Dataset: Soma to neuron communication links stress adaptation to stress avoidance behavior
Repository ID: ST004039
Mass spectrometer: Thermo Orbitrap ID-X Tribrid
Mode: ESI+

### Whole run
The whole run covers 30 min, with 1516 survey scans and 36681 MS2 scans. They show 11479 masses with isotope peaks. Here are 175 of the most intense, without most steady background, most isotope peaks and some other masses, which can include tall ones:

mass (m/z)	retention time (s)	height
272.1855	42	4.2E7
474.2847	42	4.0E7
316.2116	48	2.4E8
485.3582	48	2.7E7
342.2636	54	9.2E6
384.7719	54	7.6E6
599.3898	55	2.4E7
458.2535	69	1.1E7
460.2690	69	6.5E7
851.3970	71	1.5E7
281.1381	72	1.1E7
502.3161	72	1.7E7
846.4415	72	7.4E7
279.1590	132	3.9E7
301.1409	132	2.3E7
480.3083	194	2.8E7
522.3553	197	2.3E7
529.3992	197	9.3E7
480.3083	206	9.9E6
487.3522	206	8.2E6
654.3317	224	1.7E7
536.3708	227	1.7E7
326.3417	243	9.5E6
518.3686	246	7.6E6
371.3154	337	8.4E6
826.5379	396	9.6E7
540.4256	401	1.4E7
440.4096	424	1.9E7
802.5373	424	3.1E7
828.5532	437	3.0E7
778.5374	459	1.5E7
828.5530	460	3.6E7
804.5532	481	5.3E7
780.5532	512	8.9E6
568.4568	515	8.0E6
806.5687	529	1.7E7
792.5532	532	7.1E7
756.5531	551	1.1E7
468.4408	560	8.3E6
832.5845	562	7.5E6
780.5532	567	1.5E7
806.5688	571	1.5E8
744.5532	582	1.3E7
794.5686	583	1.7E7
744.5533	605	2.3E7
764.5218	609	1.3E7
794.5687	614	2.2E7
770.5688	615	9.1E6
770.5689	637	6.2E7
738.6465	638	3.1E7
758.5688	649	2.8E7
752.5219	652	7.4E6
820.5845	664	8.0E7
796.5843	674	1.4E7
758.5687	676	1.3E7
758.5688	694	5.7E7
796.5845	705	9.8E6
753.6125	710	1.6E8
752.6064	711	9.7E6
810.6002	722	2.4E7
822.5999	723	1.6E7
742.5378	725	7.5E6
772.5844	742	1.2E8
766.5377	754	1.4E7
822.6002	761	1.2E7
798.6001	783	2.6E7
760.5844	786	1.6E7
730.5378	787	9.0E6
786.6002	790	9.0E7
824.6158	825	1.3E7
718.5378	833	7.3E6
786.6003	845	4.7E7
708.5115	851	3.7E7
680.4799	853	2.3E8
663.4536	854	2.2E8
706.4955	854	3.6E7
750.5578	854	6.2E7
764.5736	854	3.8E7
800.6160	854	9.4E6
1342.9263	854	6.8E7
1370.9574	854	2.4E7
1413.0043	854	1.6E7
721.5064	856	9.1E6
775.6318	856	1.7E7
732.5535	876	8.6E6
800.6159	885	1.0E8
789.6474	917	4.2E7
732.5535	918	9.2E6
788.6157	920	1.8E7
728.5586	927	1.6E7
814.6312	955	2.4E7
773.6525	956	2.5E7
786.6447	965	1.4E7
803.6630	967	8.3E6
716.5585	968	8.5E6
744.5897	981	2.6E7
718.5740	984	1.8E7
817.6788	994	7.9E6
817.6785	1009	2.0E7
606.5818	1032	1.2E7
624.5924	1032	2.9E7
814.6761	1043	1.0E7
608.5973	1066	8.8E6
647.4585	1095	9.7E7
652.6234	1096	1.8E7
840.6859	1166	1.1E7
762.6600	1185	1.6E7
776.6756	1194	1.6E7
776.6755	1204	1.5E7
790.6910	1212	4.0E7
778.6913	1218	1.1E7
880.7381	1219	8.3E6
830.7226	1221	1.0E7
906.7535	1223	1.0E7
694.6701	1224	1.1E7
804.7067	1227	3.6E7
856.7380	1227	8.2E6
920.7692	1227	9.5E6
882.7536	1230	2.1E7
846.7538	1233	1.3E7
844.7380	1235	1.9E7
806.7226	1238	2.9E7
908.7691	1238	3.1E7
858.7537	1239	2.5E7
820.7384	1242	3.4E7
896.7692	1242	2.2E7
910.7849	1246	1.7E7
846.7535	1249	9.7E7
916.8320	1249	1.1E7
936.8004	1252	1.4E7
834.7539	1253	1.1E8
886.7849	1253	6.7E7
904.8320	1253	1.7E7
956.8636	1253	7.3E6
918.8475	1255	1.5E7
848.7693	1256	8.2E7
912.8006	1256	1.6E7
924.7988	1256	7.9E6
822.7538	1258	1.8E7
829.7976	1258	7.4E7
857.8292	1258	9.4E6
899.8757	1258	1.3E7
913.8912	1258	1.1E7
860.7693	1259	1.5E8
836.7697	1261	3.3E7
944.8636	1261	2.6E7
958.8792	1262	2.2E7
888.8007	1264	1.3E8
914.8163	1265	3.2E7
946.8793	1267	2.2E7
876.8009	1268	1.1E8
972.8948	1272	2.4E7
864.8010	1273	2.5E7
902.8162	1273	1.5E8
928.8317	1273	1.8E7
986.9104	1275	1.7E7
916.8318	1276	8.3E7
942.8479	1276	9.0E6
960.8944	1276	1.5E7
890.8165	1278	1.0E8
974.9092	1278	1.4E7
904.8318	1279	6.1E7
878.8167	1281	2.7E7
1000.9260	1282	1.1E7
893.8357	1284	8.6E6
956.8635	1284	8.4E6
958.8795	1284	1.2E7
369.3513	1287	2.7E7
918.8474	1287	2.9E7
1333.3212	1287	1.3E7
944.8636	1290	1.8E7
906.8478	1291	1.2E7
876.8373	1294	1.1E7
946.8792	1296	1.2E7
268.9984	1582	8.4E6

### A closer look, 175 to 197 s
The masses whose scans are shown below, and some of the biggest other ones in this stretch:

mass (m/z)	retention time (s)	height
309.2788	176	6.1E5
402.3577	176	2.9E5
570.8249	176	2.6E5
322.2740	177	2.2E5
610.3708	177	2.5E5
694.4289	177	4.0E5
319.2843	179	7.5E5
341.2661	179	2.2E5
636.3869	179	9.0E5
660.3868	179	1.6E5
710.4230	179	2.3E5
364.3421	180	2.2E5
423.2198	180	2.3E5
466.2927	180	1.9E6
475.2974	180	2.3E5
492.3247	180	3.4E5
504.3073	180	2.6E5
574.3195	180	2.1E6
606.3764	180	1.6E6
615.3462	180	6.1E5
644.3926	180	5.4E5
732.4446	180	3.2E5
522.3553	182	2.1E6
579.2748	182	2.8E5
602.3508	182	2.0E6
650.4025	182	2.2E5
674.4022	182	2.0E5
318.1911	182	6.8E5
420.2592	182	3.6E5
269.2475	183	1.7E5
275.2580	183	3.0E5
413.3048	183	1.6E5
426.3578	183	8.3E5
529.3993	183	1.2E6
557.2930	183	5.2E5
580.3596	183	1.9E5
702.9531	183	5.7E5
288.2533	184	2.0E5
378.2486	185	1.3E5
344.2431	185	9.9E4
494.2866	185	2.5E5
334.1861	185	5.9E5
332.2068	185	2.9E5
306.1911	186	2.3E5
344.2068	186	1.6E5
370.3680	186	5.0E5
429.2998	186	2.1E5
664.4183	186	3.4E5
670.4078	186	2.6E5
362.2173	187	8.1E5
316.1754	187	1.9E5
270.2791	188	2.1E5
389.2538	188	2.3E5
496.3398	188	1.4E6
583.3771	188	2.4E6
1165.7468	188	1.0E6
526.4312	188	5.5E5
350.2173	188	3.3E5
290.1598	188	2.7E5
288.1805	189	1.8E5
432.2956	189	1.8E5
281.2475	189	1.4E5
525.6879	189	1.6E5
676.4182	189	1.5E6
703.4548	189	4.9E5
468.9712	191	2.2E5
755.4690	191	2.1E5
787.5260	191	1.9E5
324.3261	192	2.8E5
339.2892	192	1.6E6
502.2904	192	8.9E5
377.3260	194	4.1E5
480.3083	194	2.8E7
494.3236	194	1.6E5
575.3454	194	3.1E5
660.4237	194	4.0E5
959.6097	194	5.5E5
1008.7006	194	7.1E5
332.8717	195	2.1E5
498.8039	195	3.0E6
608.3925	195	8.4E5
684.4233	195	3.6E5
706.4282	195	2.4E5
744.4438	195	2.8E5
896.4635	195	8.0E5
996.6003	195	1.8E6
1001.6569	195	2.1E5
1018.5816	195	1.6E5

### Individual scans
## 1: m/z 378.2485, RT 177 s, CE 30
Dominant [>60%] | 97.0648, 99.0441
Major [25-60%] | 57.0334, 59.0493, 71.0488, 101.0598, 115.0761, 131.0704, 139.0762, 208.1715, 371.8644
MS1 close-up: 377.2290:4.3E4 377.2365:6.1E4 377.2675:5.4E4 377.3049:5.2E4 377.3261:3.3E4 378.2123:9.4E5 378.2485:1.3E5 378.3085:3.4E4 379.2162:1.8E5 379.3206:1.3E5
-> Best ion formula, uncertain: C18H36NO7+. The spectrum may be mixed.
Peaks:
57.0334 C3H5O+
59.0493 C3H7O+
71.0488 C4H7O+
97.0648 C6H9O+
99.0441 C5H7O2+
101.0598 C5H9O2+
115.0761 C6H11O2+
131.0704 C6H11O3+

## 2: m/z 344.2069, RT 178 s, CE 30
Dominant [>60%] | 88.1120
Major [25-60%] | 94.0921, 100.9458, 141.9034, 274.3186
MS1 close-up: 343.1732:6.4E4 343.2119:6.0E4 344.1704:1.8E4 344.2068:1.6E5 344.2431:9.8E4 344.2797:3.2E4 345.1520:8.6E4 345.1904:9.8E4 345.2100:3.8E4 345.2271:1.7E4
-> Best ion formula, uncertain: C17H30NO6+. This ion alone may not settle the call. Much of the strong signal is not assigned to this ion. The spectrum may be mixed.

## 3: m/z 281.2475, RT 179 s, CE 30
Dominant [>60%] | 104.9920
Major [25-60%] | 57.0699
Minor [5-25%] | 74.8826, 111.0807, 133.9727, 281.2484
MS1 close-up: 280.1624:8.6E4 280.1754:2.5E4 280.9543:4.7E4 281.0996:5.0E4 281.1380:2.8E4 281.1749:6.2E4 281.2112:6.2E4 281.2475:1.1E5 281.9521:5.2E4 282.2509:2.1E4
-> Best ion formula, uncertain: C18H33O2+. A better scan would help confirm this. Much of the strong signal is not assigned to this ion. The spectrum may be mixed.

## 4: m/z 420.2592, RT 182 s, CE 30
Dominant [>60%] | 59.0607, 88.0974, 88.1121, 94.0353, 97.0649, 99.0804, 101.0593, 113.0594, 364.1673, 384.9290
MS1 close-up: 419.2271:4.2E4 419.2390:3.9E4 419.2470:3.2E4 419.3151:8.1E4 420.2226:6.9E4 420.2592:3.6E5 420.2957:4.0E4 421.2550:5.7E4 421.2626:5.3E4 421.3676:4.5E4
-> Best ion formula, uncertain: C20H38NO8+. A better scan would help confirm this.
Peaks:
88.1121 C5H14N+
97.0649 C6H9O+
99.0804 C6H11O+
101.0593 C5H9O2+
113.0594 C6H9O2+

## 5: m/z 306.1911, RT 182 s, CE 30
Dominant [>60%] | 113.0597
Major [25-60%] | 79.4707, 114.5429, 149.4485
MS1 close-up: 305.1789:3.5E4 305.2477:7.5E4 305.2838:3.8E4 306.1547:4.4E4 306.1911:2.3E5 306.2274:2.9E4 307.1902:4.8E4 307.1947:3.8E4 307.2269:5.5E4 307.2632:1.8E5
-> Composition C14H28NO6+; not identified further. A better scan would help confirm this. Much of the strong signal is not assigned to this ion.

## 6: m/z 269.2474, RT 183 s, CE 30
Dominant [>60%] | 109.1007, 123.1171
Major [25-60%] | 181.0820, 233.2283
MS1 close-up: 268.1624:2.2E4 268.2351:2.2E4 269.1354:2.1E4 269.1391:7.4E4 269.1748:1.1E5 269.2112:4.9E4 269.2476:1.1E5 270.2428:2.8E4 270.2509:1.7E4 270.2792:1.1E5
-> Composition C17H33O2+; not identified further.
Peaks:
109.1007 C8H13+
123.1171 C9H15+

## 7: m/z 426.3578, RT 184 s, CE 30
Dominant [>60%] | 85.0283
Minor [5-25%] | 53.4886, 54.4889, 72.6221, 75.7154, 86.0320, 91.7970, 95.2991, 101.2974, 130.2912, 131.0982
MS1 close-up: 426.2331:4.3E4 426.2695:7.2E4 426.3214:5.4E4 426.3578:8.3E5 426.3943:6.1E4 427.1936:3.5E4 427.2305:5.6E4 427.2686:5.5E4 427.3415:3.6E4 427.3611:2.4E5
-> Best ion formula, uncertain: C25H48NO4+. Much of the strong signal is not assigned to this ion.

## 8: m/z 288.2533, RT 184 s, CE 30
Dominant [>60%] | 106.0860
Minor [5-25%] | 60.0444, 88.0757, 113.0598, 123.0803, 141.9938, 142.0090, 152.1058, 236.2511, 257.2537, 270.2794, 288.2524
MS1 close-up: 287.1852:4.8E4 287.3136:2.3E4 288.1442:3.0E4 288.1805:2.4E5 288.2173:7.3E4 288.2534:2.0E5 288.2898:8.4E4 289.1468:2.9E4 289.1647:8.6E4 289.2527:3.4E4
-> Tentatively Lauryl diethanolamide, CCCCCCCCCCCC(=O)N(CCO)CCO or a related isomer (C16H33NO3, [M+H]+). Likely class: Fatty Acyls. The spectrum may be mixed.
Peaks:
60.0444 C2H6NO+
88.0757 C4H10NO+
106.0860 C4H12NO2+
113.0598 C6H9O2+
123.0803 C8H11O+
152.1058 C9H14NO+
288.2524 C16H34NO3+ (precursor)

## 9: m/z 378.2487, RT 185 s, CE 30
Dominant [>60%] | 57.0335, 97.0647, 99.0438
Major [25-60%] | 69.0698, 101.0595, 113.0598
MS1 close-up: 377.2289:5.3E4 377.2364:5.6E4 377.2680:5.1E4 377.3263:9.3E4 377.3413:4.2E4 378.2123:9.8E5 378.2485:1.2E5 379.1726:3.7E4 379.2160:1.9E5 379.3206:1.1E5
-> Composition C18H36NO7+; not identified further.
Peaks:
57.0335 C3H5O+
69.0698 C5H9+
97.0647 C6H9O+
99.0438 C5H7O2+
101.0595 C5H9O2+
113.0598 C6H9O2+

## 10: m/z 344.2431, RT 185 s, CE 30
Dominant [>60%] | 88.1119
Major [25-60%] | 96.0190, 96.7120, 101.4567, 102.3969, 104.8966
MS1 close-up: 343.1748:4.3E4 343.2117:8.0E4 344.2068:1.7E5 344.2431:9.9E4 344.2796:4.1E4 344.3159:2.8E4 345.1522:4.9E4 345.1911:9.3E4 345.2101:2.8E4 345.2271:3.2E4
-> Best ion formula, uncertain: C18H34NO5+. A better scan would help confirm this. Much of the strong signal is not assigned to this ion. The spectrum may be mixed.

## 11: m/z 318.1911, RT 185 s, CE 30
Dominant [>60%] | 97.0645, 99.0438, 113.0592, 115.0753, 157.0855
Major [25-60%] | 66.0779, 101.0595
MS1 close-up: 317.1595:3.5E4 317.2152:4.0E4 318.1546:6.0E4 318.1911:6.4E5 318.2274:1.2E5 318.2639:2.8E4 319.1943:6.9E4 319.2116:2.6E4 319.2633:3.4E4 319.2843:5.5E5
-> Ion C15H28NO6+, likely [M+NH4]+ of C15H24O6; structure open.
Peaks:
97.0645 C6H9O+
99.0438 C5H7O2+
101.0595 C5H9O2+
113.0592 C6H9O2+
115.0753 C6H11O2+
157.0855 C8H13O3+

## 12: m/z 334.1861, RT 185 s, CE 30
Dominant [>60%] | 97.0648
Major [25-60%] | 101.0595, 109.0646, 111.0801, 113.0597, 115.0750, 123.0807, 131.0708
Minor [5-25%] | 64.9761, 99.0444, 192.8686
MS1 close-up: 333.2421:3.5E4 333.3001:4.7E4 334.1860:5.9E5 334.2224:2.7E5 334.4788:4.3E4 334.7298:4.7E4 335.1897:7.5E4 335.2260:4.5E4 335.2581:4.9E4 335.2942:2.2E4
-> Composition C15H28NO7+; not identified further.
Peaks:
97.0648 C6H9O+
99.0444 C5H7O2+
101.0595 C5H9O2+
109.0646 C7H9O+
111.0801 C7H11O+
113.0597 C6H9O2+
115.0750 C6H11O2+
123.0807 C8H11O+
131.0708 C6H11O3+

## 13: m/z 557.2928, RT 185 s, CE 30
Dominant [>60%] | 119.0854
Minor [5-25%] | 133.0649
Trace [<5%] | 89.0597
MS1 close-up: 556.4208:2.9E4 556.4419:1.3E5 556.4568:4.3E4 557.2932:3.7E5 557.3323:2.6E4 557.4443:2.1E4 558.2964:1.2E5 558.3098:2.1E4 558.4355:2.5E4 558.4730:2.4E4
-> Formula candidates: C32H45O6S+, score 0.58. Top candidate: [M+H]+ of C32H44O6S. Under C32H45O6S+: assigned product ions: 133.0649 C9H9O+, 119.0854 C9H11+. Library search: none.

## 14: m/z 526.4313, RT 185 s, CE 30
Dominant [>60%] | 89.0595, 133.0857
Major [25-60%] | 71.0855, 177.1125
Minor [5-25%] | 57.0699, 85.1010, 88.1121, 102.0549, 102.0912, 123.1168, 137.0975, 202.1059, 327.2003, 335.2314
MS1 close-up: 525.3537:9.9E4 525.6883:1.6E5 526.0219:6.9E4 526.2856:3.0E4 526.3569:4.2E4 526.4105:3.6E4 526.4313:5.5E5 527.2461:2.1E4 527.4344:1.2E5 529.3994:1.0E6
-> Tentatively CCCCCCCCCCCCCOCCOCCOCCOCCOCCOCCOCCO or a related isomer (C27H56O8, [M+NH4]+). Likely class: Organooxygen compounds.
Peaks:
57.0699 C4H9+
71.0855 C5H11+
85.1010 C6H13+
123.1168 C9H15+
327.2003 C14H31O8+

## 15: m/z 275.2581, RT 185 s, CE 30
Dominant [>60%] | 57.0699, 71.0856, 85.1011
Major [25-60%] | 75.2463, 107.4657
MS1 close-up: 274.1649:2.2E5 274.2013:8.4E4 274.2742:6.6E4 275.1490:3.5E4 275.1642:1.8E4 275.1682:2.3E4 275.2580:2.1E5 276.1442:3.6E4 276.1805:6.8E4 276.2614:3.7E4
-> Ion C16H35O3+, likely [M+H]+ of C16H34O3; structure open.
Peaks:
57.0699 C4H9+
71.0856 C5H11+
85.1011 C6H13+

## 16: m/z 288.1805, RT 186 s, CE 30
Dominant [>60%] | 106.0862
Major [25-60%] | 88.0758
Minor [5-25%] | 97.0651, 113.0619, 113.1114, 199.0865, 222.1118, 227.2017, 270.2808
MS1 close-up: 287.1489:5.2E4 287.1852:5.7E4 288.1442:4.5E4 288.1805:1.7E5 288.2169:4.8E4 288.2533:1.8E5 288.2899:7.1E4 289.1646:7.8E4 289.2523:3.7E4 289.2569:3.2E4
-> Composition C14H26NO5+; not identified further. A better scan would help confirm this. The spectrum may be mixed.
Peaks:
88.0758 C4H10NO+
97.0651 C6H9O+
106.0862 C4H12NO2+
222.1118 C12H16NO3+

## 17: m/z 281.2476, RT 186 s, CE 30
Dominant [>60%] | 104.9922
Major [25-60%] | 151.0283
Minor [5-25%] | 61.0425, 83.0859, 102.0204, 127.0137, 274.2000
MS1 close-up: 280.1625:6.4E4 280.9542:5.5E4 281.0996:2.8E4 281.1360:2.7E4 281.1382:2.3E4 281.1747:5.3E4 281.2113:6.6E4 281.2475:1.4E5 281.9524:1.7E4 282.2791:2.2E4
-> Best ion formula, uncertain: C18H33O2+. A better scan would help confirm this. Much of the strong signal is not assigned to this ion. The spectrum may be mixed.

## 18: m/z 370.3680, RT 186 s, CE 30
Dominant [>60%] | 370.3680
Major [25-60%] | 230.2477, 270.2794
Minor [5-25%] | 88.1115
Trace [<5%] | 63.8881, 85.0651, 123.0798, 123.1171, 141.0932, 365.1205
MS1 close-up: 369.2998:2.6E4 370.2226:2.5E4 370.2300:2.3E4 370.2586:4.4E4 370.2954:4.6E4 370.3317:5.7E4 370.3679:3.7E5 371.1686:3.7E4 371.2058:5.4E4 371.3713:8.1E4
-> Best ion formula, uncertain: C23H48NO2+.
Candidates for C23H48NO2 [M]+, with the chance of each:
CC1(C)CC(O)CC(C)(C)[N+]1(C)CCCCCCCCCCCCCO 0.13
something else 0.87
Peaks:
85.0651 C5H9O+
88.1115 C5H14N+
123.0798 C8H11O+
123.1171 C9H15+
230.2477 C14H32NO+
270.2794 C17H36NO+
370.3680 C23H48NO2+ (precursor)

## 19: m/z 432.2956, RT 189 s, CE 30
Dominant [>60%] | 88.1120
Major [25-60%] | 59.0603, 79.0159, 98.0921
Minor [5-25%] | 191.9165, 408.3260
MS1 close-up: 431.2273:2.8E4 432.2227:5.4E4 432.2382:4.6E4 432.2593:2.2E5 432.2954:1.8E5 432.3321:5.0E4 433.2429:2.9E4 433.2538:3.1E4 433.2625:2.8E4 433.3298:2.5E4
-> Best ion formula, uncertain: C22H42NO7+. A better scan would help confirm this. Much of the strong signal is not assigned to this ion. The spectrum may be mixed.

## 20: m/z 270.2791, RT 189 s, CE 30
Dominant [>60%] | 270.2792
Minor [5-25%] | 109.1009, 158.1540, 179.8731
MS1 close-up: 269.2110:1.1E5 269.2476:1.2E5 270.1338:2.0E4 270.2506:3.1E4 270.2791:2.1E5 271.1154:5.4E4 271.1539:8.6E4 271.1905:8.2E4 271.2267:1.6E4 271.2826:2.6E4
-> Composition C17H36NO+; not identified further.
Peaks:
109.1009 C8H13+
158.1540 C9H20NO+
270.2792 C17H36NO+ (precursor)

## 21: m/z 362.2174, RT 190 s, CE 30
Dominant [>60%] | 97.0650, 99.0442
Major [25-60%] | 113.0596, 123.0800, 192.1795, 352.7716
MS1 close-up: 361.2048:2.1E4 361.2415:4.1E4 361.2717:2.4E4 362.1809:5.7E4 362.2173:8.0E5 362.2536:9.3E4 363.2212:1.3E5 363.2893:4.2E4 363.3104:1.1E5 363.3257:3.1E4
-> Best ion formula, uncertain: C17H32NO7+.
Candidates for C17H28O7 [M+NH4]+, with the chance of each:
[6-oxo-6-(2-prop-2-enoyloxyethoxy)hexyl] 6-hydroxyhexanoate, C=CC(=O)OCCOC(=O)CCCCCOC(=O)CCCCCO 0.28
something else 0.72
Peaks:
97.0650 C6H9O+
99.0442 C5H7O2+
113.0596 C6H9O2+
123.0800 C8H11O+

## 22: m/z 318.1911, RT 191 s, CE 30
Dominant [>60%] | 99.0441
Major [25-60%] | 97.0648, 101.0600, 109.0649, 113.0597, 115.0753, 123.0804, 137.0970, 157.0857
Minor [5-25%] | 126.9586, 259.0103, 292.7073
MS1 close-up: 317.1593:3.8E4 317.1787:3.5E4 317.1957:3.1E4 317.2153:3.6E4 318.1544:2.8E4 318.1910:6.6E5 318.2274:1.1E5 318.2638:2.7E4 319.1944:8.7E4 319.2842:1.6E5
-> Ion C15H28NO6+, likely [M+NH4]+ of C15H24O6; structure open.
Peaks:
97.0648 C6H9O+
99.0441 C5H7O2+
101.0600 C5H9O2+
109.0649 C7H9O+
113.0597 C6H9O2+
115.0753 C6H11O2+
123.0804 C8H11O+
157.0857 C8H13O3+

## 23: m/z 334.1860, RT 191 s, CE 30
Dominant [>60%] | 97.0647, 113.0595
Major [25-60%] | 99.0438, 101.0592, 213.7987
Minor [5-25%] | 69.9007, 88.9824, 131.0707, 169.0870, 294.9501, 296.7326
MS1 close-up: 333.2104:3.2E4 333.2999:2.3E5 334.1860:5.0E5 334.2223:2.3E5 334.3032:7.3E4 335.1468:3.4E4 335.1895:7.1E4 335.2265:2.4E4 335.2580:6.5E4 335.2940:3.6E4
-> Ion C15H28NO7+, likely [M+NH4]+ of C15H24O7; structure open.
Peaks:
97.0647 C6H9O+
99.0438 C5H7O2+
101.0592 C5H9O2+
113.0595 C6H9O2+
131.0707 C6H11O3+

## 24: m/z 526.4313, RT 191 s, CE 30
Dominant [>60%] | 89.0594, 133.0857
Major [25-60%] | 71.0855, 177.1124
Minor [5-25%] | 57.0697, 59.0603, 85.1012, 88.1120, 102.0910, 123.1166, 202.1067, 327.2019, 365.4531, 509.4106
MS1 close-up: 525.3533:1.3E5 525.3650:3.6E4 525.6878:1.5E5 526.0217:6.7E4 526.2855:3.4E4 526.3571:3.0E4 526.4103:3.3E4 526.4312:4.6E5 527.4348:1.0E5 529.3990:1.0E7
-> Tentatively CCCCCCCCCCCCCOCCOCCOCCOCCOCCOCCOCCO or a related isomer (C27H56O8, [M+NH4]+). Likely class: Organooxygen compounds.
Peaks:
57.0697 C4H9+
71.0855 C5H11+
85.1012 C6H13+
123.1166 C9H15+
202.1067 C9H16NO4+

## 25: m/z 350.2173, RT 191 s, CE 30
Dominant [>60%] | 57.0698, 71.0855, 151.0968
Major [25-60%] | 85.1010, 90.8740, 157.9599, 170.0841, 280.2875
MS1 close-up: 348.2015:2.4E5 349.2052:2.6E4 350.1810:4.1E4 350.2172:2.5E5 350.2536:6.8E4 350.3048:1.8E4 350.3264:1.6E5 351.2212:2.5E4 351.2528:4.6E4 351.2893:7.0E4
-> Best ion formula, uncertain: C16H32NO7+. The spectrum may be mixed.
Peaks:
57.0698 C4H9+
71.0855 C5H11+
85.1010 C6H13+
151.0968 C6H15O4+

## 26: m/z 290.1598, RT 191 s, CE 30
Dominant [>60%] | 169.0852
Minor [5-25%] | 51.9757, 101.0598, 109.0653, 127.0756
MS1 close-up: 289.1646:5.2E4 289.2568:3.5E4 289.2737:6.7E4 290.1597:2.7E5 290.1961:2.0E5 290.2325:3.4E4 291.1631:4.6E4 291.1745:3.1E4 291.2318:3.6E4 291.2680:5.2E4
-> Best ion formula, uncertain: C13H24NO6+.
Candidates, with the chance of each:
diethyl 2-[(2S)-4-methyl-1-nitropentan-2-yl]propanedioate, CCOC(=O)C(C(=O)OCC)C(CC(C)C)C[N+](=O)[O-] as [M+H]+ 0.09
2-(2,5-diethyl-1,3-dioxan-5-yl)-3-methylbut-2-enedioic acid, CCC1OCC(CC)(C(C(=O)O)=C(C)C(=O)O)CO1 as [M+NH4]+ 0.05
something else 0.86
Peaks:
101.0598 C5H9O2+
109.0653 C7H9O+
127.0756 C7H11O2+
169.0852 C9H13O3+

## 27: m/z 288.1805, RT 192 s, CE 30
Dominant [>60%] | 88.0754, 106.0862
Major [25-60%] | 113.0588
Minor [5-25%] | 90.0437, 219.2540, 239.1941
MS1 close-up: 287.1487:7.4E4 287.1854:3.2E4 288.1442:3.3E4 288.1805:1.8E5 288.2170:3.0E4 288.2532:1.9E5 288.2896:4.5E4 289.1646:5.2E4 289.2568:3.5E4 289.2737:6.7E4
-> Composition C14H26NO5+; not identified further.
Peaks:
88.0754 C4H10NO+
106.0862 C4H12NO2+
113.0588 C6H9O2+

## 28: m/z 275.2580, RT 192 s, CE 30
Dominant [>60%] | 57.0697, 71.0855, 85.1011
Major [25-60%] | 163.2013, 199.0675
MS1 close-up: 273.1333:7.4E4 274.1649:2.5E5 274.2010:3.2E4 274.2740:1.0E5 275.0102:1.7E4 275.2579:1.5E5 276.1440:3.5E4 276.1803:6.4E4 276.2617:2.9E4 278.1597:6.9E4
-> Composition C16H35O3+; not identified further.
Peaks:
57.0697 C4H9+
71.0855 C5H11+
85.1011 C6H13+

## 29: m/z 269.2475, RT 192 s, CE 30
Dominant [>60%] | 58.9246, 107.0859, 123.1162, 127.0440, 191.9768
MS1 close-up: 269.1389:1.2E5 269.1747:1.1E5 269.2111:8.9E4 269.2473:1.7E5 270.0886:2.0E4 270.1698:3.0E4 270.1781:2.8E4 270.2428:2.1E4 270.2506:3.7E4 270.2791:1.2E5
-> Best ion formula, uncertain: C17H33O2+. Much of the strong signal is not assigned to this ion. The spectrum may be mixed.

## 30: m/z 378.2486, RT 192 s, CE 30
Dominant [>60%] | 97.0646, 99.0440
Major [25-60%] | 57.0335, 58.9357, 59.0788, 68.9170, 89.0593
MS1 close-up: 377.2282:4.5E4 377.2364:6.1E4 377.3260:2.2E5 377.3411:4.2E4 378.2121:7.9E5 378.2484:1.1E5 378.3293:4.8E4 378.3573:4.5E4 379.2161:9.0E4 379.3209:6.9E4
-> Composition C18H36NO7+; not identified further. A better scan would help confirm this. The spectrum may be mixed.
Peaks:
57.0335 C3H5O+
89.0593 C4H9O2+
97.0646 C6H9O+
99.0440 C5H7O2+

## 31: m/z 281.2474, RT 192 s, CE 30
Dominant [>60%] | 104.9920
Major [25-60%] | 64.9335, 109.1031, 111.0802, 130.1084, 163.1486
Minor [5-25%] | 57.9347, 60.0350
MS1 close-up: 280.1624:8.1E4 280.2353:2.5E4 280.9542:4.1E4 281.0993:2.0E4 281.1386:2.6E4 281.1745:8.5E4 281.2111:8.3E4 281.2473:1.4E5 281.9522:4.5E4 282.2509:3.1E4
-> Best ion formula, uncertain: C18H33O2+. A better scan would help confirm this. Much of the strong signal is not assigned to this ion. The spectrum may be mixed.

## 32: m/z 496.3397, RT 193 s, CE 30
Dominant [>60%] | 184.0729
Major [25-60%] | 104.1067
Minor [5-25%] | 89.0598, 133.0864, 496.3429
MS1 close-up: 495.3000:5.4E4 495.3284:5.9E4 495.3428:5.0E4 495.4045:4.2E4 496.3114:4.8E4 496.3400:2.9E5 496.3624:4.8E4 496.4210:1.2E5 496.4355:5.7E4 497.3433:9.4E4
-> Composition C24H51NO7P+; not identified further. Likely class: Glycerophospholipids. May be an in-source fragment.
Peaks:
104.1067 C5H14NO+
184.0729 C5H15NO4P+
496.3429 C24H51NO7P+ (precursor)

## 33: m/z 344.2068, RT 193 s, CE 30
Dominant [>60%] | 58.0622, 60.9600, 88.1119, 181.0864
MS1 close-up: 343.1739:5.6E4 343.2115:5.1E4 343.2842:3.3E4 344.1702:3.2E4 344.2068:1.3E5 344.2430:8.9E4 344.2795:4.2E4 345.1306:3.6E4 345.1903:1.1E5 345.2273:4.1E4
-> Best ion formula, uncertain: C17H30NO6+. A better scan would help confirm this. The spectrum may be mixed.
Peaks:
88.1119 C5H14N+
181.0864 C10H13O3+

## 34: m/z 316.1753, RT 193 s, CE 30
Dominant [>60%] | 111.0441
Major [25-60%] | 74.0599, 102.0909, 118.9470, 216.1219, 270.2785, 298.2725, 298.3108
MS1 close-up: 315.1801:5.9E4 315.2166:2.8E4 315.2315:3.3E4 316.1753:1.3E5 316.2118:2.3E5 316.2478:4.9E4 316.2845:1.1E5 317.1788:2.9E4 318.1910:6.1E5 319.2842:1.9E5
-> Composition C15H26NO6+; not identified further. A better scan would help confirm this. The spectrum may be mixed.
Peaks:
74.0599 C3H8NO+
102.0909 C5H12NO+
111.0441 C6H7O2+
216.1219 C10H18NO4+

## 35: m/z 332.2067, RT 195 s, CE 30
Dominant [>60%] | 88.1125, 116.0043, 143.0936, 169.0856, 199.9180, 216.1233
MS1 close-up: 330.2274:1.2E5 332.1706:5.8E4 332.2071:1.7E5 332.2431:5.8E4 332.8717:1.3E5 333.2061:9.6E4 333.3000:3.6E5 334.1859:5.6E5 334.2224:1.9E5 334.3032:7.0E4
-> Composition C16H30NO6+; not identified further. A better scan would help confirm this. The spectrum may be mixed.
Peaks:
88.1125 C5H14N+
169.0856 C9H13O3+
216.1233 C10H18NO4+

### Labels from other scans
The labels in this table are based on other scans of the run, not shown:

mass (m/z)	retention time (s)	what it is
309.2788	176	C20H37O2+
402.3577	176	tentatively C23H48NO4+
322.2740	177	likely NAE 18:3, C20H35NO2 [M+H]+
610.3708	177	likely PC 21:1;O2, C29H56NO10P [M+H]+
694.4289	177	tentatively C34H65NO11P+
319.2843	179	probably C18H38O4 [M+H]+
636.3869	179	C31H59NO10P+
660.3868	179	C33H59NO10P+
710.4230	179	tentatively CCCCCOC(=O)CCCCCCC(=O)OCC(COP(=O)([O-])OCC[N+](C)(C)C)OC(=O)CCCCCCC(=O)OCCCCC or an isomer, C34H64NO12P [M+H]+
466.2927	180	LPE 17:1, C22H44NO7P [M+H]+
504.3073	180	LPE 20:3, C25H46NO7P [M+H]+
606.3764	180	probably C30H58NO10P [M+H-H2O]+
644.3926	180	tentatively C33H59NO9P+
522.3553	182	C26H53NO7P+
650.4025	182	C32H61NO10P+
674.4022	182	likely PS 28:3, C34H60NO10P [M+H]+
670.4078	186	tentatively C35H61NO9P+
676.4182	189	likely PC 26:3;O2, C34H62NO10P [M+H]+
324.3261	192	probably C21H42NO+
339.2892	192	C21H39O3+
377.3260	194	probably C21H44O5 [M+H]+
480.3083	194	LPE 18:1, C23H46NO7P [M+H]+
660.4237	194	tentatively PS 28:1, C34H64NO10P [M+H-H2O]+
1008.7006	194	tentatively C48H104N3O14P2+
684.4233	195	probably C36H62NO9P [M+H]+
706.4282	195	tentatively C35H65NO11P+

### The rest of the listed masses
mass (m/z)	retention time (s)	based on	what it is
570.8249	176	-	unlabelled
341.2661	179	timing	probably [M+Na]+ of the molecule that gives 319.2843 (C18H38O4)
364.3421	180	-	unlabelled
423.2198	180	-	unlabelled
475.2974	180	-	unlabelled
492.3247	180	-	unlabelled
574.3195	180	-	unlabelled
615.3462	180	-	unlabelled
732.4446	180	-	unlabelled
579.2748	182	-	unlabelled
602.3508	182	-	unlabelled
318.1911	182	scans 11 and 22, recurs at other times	probably C15H24O6 [M+NH4]+ (perhaps background, or a peak's tail)
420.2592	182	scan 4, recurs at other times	tentatively C20H38NO8+ (perhaps background, or a peak's tail)
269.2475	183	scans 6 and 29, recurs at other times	C17H33O2+ (perhaps background, or a peak's tail)
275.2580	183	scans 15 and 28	probably C16H34O3 [M+H]+
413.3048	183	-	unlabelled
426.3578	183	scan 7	tentatively C25H48NO4+ (the spectrum may be mixed)
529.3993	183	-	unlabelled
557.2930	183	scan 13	unlabelled
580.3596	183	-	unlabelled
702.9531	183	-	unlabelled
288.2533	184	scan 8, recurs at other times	tentatively Lauryl diethanolamide or an isomer, C16H33NO3 [M+H]+ (the spectrum may be mixed), usually a lab contaminant (perhaps background, or a peak's tail)
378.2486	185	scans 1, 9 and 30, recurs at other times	tentatively C18H36NO7+ (the spectrum may be mixed) (perhaps background, or a peak's tail)
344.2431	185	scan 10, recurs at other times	tentatively C18H34NO5+ (the spectrum may be mixed) (perhaps background, or a peak's tail)
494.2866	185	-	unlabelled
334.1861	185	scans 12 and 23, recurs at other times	probably C15H24O7 [M+NH4]+ (perhaps background, or a peak's tail)
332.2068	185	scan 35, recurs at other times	probably C16H30NO6+ (the spectrum may be mixed) (perhaps background, or a peak's tail)
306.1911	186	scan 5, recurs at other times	probably C14H28NO6+ (the spectrum may be mixed) (perhaps background, or a peak's tail)
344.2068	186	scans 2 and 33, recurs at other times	tentatively C17H30NO6+ (the spectrum may be mixed) (perhaps background, or a peak's tail)
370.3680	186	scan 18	tentatively C23H48NO2+
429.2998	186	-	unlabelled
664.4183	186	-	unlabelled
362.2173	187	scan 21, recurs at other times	tentatively C17H32NO7+ (perhaps background, or a peak's tail)
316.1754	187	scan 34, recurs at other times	probably C15H26NO6+ (the spectrum may be mixed) (perhaps background, or a peak's tail)
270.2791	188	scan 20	C17H36NO+
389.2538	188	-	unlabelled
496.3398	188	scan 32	C24H51NO7P+
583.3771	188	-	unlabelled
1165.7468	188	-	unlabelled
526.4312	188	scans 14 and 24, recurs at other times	tentatively CCCCCCCCCCCCCOCCOCCOCCOCCOCCOCCOCCO or an isomer, C27H56O8 [M+NH4]+, usually a lab contaminant (perhaps background, or a peak's tail)
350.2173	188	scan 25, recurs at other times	tentatively C16H32NO7+ (the spectrum may be mixed) (perhaps background, or a peak's tail)
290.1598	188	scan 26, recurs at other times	tentatively C13H24NO6+ (perhaps background, or a peak's tail)
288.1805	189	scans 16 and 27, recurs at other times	probably C14H26NO5+ (the spectrum may be mixed) (perhaps background, or a peak's tail)
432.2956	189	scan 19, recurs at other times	tentatively C22H42NO7+ (the spectrum may be mixed) (perhaps background, or a peak's tail)
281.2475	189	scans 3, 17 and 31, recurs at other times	tentatively C18H33O2+ (the spectrum may be mixed) (perhaps background, or a peak's tail)
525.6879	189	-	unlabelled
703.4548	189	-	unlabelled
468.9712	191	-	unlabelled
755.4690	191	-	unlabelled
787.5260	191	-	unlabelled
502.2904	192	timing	probably [M+Na]+ of the molecule that gives 480.3083 (LPE 18:1)
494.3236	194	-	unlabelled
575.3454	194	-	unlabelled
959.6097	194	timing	probably [2M+H]+ of the molecule that gives 480.3083 (LPE 18:1)
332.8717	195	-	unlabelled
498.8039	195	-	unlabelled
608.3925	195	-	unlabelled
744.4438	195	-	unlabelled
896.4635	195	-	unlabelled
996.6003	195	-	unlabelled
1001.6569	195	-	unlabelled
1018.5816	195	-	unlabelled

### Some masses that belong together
- At 179 s, 2 masses probably come from one molecule, C18H38O4: 319.2843 [M+H]+ and 341.2661 [M+Na]+.
- At 194 s, 3 masses probably come from one molecule, LPE 18:1 (C23H46NO7P): 480.3083 [M+H]+, 502.2904 [M+Na]+ and 959.6097 [2M+H]+.